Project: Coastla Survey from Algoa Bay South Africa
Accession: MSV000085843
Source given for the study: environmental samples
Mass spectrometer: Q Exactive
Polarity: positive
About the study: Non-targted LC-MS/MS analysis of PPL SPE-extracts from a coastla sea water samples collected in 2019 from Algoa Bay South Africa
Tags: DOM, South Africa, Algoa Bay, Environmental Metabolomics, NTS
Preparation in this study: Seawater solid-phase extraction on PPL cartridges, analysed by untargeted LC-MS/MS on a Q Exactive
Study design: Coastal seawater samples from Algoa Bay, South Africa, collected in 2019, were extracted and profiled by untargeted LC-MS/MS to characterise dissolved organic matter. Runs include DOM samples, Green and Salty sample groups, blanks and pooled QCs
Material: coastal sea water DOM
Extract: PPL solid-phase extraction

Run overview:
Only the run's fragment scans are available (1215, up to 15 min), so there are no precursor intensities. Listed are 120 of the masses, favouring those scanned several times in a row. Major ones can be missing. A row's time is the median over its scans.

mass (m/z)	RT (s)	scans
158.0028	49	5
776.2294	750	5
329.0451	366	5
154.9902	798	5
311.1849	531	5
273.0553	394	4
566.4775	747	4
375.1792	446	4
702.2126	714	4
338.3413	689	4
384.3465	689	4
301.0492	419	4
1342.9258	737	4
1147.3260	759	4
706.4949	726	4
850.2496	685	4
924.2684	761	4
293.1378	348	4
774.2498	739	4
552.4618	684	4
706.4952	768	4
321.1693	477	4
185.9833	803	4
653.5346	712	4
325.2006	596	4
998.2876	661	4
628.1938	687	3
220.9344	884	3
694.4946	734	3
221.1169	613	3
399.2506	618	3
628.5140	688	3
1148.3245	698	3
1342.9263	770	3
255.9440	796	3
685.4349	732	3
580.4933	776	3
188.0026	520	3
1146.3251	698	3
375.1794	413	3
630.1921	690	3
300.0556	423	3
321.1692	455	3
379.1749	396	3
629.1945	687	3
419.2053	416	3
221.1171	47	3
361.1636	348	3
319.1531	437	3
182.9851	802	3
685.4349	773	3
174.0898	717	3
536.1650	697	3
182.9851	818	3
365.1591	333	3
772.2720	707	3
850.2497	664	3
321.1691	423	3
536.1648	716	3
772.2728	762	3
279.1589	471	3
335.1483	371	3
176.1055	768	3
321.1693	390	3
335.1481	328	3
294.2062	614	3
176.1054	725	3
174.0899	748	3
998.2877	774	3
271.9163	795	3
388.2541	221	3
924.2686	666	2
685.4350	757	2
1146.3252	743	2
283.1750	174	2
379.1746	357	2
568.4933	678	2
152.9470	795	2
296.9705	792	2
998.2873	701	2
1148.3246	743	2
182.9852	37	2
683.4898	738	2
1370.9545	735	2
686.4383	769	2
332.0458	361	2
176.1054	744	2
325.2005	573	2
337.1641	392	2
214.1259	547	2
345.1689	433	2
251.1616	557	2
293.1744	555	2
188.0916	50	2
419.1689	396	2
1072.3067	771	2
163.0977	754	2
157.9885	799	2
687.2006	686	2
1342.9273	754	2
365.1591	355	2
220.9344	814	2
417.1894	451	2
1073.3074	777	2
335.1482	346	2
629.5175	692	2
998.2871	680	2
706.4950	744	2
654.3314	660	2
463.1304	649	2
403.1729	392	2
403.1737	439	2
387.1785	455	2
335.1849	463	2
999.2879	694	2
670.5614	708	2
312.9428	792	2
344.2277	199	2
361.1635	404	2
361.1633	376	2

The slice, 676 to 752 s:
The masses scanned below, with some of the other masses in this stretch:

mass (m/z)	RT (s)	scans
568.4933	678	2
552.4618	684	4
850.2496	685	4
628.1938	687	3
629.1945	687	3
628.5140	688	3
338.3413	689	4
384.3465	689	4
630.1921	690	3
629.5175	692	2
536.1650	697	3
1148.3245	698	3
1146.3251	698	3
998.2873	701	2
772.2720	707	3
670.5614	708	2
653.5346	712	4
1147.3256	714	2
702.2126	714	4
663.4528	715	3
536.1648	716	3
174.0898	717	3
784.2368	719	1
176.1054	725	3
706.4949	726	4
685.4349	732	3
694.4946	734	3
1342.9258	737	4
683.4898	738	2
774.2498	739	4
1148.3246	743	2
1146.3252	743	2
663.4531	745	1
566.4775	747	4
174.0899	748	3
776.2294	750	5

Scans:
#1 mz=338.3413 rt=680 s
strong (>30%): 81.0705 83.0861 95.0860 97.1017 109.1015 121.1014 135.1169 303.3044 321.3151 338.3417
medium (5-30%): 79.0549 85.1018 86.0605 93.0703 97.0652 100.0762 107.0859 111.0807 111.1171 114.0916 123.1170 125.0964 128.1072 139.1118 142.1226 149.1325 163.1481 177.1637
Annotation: Composition C22H44NO+; not identified further. Estimated probability 1.00.
Peak formulas, by exact mass: 338.3417 precursor; 321.3151 C22H41O+ (loss of NH3); 303.3044 C22H39+ (loss of H2O + NH3); 177.1637 C13H21+; 163.1481 C12H19+; 149.1325 C11H17+; 142.1226 C8H16NO+; 139.1118 C9H15O+; 135.1169 C10H15+; 128.1072 C7H14NO+; 125.0964 C8H13O+; 123.1170 C9H15+; 121.1014 C9H13+; 114.0916 C6H12NO+; 111.1171 C8H15+; 111.0807 C7H11O+; 109.1015 C8H13+; 107.0859 C8H11+; 100.0762 C5H10NO+; 97.1017 C7H13+; 97.0652 C6H9O+; 95.0860 C7H11+; 93.0703 C7H9+; 86.0605 C4H8NO+; 85.1018 C6H13+; 83.0861 C6H11+; 81.0705 C6H9+; 79.0549 C6H7+

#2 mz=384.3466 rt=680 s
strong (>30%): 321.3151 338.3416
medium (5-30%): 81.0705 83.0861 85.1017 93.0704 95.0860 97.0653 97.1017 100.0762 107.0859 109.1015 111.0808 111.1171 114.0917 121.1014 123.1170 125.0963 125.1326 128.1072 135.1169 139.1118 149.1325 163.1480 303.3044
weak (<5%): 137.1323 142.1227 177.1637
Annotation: Ion C23H46NO3+, likely [M+H]+ of C23H45NO3; structure open. Estimated probability 0.98.
Peak formulas, by exact mass: 338.3416 C22H44NO+ (loss of CH2O2); 321.3151 C22H41O+ (loss of CH5NO2); 303.3044 C22H39+; 177.1637 C13H21+; 163.1480 C12H19+; 149.1325 C11H17+; 142.1227 C8H16NO+; 139.1118 C9H15O+; 137.1323 C10H17+; 135.1169 C10H15+; 128.1072 C7H14NO+; 125.1326 C9H17+; 125.0963 C8H13O+; 123.1170 C9H15+; 121.1014 C9H13+; 114.0917 C6H12NO+; 111.1171 C8H15+; 111.0808 C7H11O+; 109.1015 C8H13+; 107.0859 C8H11+; 100.0762 C5H10NO+; 97.1017 C7H13+; 97.0653 C6H9O+; 95.0860 C7H11+; 93.0704 C7H9+; 85.1017 C6H13+; 83.0861 C6H11+; 81.0705 C6H9+
Ranked candidates for C23H45NO3 [M+H]+: 23-amino-23-oxotricosanoic acid, NC(=O)CCCCCCCCCCCCCCCCCCCCCC(=O)O (0.14); not listed (0.86)

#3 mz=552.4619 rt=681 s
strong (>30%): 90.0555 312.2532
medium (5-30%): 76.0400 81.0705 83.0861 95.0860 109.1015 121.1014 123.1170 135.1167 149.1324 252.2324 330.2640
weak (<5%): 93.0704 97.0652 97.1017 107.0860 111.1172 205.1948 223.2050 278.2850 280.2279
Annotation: [M+H]+ of C33H61NO5; a weak lead is CC(C)CCCCCCCC=CCCC(=O)OC(CCCCCCCCCCC(C)C)CC(=O)NCC(=O)O or something close to it. Estimated probability 0.51. Likely class: Carboxylic acids and derivatives.
Peak formulas, by exact mass: 330.2640 C18H36NO4+; 312.2532 C18H34NO3+; 252.2324 C16H30NO+; 223.2050 C15H27O+; 149.1324 C11H17+; 135.1167 C10H15+; 123.1170 C9H15+; 121.1014 C9H13+; 109.1015 C8H13+; 107.0860 C8H11+; 97.1017 C7H13+; 95.0860 C7H11+; 90.0555 C3H8NO2+; 83.0861 C6H11+; 81.0705 C6H9+; 76.0400 C2H6NO2+
Ranked candidates for C33H61NO5 [M+H]+: CC(C)CCCCCCCC=CCCC(=O)OC(CCCCCCCCCCC(C)C)CC(=O)NCC(=O)O (0.21); 2-[8-[(Z)-pentadec-9-enoyl]oxyhexadecanoylamino]acetic acid, CCCCCC=CCCCCCCCC(=O)OC(CCCCCCCC)CCCCCCC(=O)NCC(=O)O (0.07); not listed (0.72)

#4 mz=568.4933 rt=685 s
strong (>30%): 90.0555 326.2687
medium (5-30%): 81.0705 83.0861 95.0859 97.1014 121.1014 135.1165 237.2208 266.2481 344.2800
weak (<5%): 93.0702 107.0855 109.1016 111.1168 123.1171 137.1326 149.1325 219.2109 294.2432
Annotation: Ion C34H66NO5+, likely [M+H]+ of C34H65NO5; structure open. Estimated probability 1.00.
Peak formulas, by exact mass: 344.2800 C19H38NO4+; 326.2687 C19H36NO3+; 266.2481 C17H32NO+; 237.2208 C16H29O+; 135.1165 C10H15+; 121.1014 C9H13+; 109.1016 C8H13+; 107.0855 C8H11+; 97.1014 C7H13+; 95.0859 C7H11+; 90.0555 C3H8NO2+; 83.0861 C6H11+; 81.0705 C6H9+
Ranked candidates for C34H65NO5 [M+H]+: COC(=O)CNC(=O)CC(CCCCCCCCCCC(C)C)OC(=O)CCCCCCCCCCCC(C)C (in silico) (0.08); CCCCCCCCCCCCCC(CC(=O)NCC(=O)OC)OC(=O)CCCCCCCCCCCC(C)C (in silico) (0.07); not listed (0.85)

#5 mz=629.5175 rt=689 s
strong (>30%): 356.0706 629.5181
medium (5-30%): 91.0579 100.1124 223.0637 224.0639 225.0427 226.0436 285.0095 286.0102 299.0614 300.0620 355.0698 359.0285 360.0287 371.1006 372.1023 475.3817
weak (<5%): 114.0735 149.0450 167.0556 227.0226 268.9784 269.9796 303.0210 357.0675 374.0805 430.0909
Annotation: By mass alone: 100.1124 C6H14N+.

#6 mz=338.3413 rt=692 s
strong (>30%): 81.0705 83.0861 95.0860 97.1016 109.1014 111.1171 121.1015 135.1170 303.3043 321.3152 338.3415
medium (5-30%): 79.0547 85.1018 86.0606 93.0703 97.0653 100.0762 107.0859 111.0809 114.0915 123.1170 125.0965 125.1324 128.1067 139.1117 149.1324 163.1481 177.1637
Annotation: Composition C22H44NO+; not identified further. Estimated probability 1.00.
Peak formulas, by exact mass: 338.3415 precursor; 321.3152 C22H41O+ (loss of NH3); 303.3043 C22H39+ (loss of H2O + NH3); 177.1637 C13H21+; 163.1481 C12H19+; 149.1324 C11H17+; 139.1117 C9H15O+; 135.1170 C10H15+; 128.1067 C7H14NO+; 125.1324 C9H17+; 125.0965 C8H13O+; 123.1170 C9H15+; 121.1015 C9H13+; 114.0915 C6H12NO+; 111.1171 C8H15+; 111.0809 C7H11O+; 109.1014 C8H13+; 107.0859 C8H11+; 100.0762 C5H10NO+; 97.1016 C7H13+; 97.0653 C6H9O+; 95.0860 C7H11+; 93.0703 C7H9+; 86.0606 C4H8NO+; 85.1018 C6H13+; 83.0861 C6H11+; 81.0705 C6H9+; 79.0547 C6H7+

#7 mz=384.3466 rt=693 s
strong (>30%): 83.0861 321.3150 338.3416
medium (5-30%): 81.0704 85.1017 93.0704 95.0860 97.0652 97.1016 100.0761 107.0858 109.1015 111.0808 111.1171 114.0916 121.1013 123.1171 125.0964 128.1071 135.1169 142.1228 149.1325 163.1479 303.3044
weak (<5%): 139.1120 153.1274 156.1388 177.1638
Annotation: Ion C23H46NO3+, likely [M+H]+ of C23H45NO3; structure open. Estimated probability 0.98.
Peak formulas, by exact mass: 338.3416 C22H44NO+ (loss of CH2O2); 321.3150 C22H41O+ (loss of CH5NO2); 303.3044 C22H39+; 177.1638 C13H21+; 163.1479 C12H19+; 156.1388 C9H18NO+; 153.1274 C10H17O+; 149.1325 C11H17+; 142.1228 C8H16NO+; 139.1120 C9H15O+; 135.1169 C10H15+; 128.1071 C7H14NO+; 125.0964 C8H13O+; 123.1171 C9H15+; 121.1013 C9H13+; 114.0916 C6H12NO+; 111.1171 C8H15+; 111.0808 C7H11O+; 109.1015 C8H13+; 107.0858 C8H11+; 100.0761 C5H10NO+; 97.1016 C7H13+; 97.0652 C6H9O+; 95.0860 C7H11+; 93.0704 C7H9+; 85.1017 C6H13+; 83.0861 C6H11+; 81.0704 C6H9+
Ranked candidates for C23H45NO3 [M+H]+: 23-amino-23-oxotricosanoic acid, NC(=O)CCCCCCCCCCCCCCCCCCCCCC(=O)O (0.14); not listed (0.86)

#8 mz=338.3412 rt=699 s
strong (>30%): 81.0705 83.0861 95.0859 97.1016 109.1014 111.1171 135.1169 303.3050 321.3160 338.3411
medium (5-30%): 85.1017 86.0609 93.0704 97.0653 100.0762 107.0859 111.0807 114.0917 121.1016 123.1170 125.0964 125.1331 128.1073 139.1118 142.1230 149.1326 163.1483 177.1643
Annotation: Composition C22H44NO+; not identified further. Estimated probability 1.00.
Peak formulas, by exact mass: 338.3411 precursor; 321.3160 C22H41O+ (loss of NH3); 303.3050 C22H39+ (loss of H2O + NH3); 177.1643 C13H21+; 163.1483 C12H19+; 149.1326 C11H17+; 142.1230 C8H16NO+; 139.1118 C9H15O+; 135.1169 C10H15+; 128.1073 C7H14NO+; 125.1331 C9H17+; 125.0964 C8H13O+; 123.1170 C9H15+; 121.1016 C9H13+; 114.0917 C6H12NO+; 111.1171 C8H15+; 111.0807 C7H11O+; 109.1014 C8H13+; 107.0859 C8H11+; 100.0762 C5H10NO+; 97.1016 C7H13+; 97.0653 C6H9O+; 95.0859 C7H11+; 93.0704 C7H9+; 86.0609 C4H8NO+; 85.1017 C6H13+; 83.0861 C6H11+; 81.0705 C6H9+

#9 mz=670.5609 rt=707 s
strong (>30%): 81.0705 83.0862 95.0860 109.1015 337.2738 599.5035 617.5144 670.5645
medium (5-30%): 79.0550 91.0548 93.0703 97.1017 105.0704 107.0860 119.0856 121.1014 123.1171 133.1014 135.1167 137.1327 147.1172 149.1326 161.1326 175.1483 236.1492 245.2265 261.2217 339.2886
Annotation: Lipid: DGTS 29:0 (C39H75NO7, [M+H]+).
Peak formulas, by exact mass: 670.5645 precursor; 617.5144 C39H69O5+ (loss of 2 H2O + NH3); 599.5035 C39H67O4+; 339.2886 C21H39O3+; 337.2738 C21H37O3+; 261.2217 C18H29O+; 245.2265 C18H29+; 236.1492 C10H22NO5+; 175.1483 C13H19+; 161.1326 C12H17+; 149.1326 C11H17+; 147.1172 C11H15+; 137.1327 C10H17+; 135.1167 C10H15+; 133.1014 C10H13+; 123.1171 C9H15+; 121.1014 C9H13+; 119.0856 C9H11+; 109.1015 C8H13+; 107.0860 C8H11+; 105.0704 C8H9+; 97.1017 C7H13+; 95.0860 C7H11+; 93.0703 C7H9+; 91.0548 C7H7+; 83.0862 C6H11+; 81.0705 C6H9+; 79.0550 C6H7+

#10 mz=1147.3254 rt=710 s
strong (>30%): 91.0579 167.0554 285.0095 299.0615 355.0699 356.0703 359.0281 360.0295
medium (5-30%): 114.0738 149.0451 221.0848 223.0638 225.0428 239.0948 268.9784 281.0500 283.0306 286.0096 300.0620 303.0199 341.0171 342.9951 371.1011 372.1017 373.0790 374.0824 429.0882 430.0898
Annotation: Reads as siloxane background ion. Estimated probability 0.95.

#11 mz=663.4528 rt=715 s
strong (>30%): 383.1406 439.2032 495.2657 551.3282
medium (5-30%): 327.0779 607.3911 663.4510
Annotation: C42H63O4P, seen as [M+H]+. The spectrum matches Tris(2,4-di-tert-butylphenyl)phosphate, CC(C)(C)c1ccc(OP(=O)(Oc2ccc(C(C)(C)C)cc2C(C)(C)C)Oc2ccc(C(C)(C)C)cc2C(C)(C)C)c(C(C)(C)C)c1 (MSI level 2).
Peak formulas, by exact mass: 663.4510 precursor; 607.3911 C38H56O4P+ (loss of C4H8); 551.3282 C34H48O4P+; 495.2657 C30H40O4P+; 439.2032 C26H32O4P+; 383.1406 C22H24O4P+

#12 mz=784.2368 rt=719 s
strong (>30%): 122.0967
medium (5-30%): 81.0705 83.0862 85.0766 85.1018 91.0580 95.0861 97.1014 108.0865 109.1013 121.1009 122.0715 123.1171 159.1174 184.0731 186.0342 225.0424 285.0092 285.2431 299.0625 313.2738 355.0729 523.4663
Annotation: By mass alone: 123.1171 C9H15+, 122.0967 C8H12N+, 122.0715 C6H8N3+, 121.1009 C9H13+, 109.1013 C8H13+, 97.1014 C7H13+.

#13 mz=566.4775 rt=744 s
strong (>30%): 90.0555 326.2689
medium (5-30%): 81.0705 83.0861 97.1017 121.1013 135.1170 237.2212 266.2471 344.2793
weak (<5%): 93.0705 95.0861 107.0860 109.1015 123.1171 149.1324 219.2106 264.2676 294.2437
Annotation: Ion C34H64NO5+, likely [M+H]+ of C34H63NO5; structure open. Estimated probability 0.99.
Peak formulas, by exact mass: 344.2793 C19H38NO4+; 326.2689 C19H36NO3+; 266.2471 C17H32NO+; 237.2212 C16H29O+; 135.1170 C10H15+; 121.1013 C9H13+; 97.1017 C7H13+; 95.0861 C7H11+; 90.0555 C3H8NO2+; 83.0861 C6H11+; 81.0705 C6H9+
Ranked candidates for C34H63NO5 [M+H]+: COC(=O)CNC(=O)CC(CCCCCCCCCCC(C)C)OC(=O)CCC=CCCCCCCCC(C)C (in silico) (0.14); not listed (0.86)

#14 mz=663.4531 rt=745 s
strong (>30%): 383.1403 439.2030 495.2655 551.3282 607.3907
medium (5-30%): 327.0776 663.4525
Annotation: Level 2: Tris(2,4-di-tert-butylphenyl)phosphate | C42H63O4P | [M+H]+ | CC(C)(C)c1cc(C(C)(C)C)ccc1OP(=O)(Oc1ccc(C(C)(C)C)cc1C(C)(C)C)Oc1ccc(C(C)(C)C)cc1C(C)(C)C.
Peak formulas, by exact mass: 663.4525 precursor; 607.3907 C38H56O4P+ (loss of C4H8); 551.3282 C34H48O4P+; 495.2655 C30H40O4P+; 439.2030 C26H32O4P+; 383.1403 C22H24O4P+

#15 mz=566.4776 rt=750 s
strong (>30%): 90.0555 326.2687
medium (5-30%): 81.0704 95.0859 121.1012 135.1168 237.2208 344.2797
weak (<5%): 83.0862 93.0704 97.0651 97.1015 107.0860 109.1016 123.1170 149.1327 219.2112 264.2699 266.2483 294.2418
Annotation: Ion C34H64NO5+, likely [M+H]+ of C34H63NO5; structure open. Estimated probability 0.99. Likely class: Carboxylic acids and derivatives.
Peak formulas, by exact mass: 344.2797 C19H38NO4+; 326.2687 C19H36NO3+; 266.2483 C17H32NO+; 237.2208 C16H29O+; 135.1168 C10H15+; 121.1012 C9H13+; 109.1016 C8H13+; 97.1015 C7H13+; 95.0859 C7H11+; 90.0555 C3H8NO2+; 83.0862 C6H11+; 81.0704 C6H9+
Ranked candidates for C34H63NO5 [M+H]+: COC(=O)CNC(=O)CC(CCCCCCCCCCC(C)C)OC(=O)CCC=CCCCCCCCC(C)C (in silico) (0.14); not listed (0.86)

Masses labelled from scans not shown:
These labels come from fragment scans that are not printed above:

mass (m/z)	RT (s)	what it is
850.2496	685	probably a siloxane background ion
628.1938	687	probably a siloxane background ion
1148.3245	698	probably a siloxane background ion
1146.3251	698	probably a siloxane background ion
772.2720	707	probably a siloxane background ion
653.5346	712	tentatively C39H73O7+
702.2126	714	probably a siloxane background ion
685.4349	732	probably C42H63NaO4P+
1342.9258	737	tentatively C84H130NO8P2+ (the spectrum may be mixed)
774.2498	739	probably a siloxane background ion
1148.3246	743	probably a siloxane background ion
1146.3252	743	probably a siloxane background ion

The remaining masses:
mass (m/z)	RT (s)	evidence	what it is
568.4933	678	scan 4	probably C34H65NO5 [M+H]+
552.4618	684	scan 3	tentatively CC(C)CCCCCCCC=CCCC(=O)OC(CCCCCCCCCCC(C)C)CC(=O)NCC(=O)O or an isomer, C33H61NO5 [M+H]+
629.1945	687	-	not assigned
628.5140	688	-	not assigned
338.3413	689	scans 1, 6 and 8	C22H44NO+
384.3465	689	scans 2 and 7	probably C23H45NO3 [M+H]+
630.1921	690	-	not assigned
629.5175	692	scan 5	not assigned
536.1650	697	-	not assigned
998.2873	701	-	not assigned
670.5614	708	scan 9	DGTS 29:0, C39H75NO7 [M+H]+
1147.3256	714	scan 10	probably a siloxane background ion
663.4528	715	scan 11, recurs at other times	putatively Tris(2,4-di-tert-butylphenyl)phosphate, C42H63O4P [M+H]+, usually a lab contaminant (perhaps background, or a peak's tail)
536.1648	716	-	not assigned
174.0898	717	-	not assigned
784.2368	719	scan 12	not assigned
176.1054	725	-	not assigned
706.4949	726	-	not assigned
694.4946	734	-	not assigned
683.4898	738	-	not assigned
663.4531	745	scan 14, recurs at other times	putatively Tris(2,4-di-tert-butylphenyl)phosphate, C42H63O4P [M+H]+, usually a lab contaminant (perhaps background, or a peak's tail)
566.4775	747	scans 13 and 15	probably C34H63NO5 [M+H]+
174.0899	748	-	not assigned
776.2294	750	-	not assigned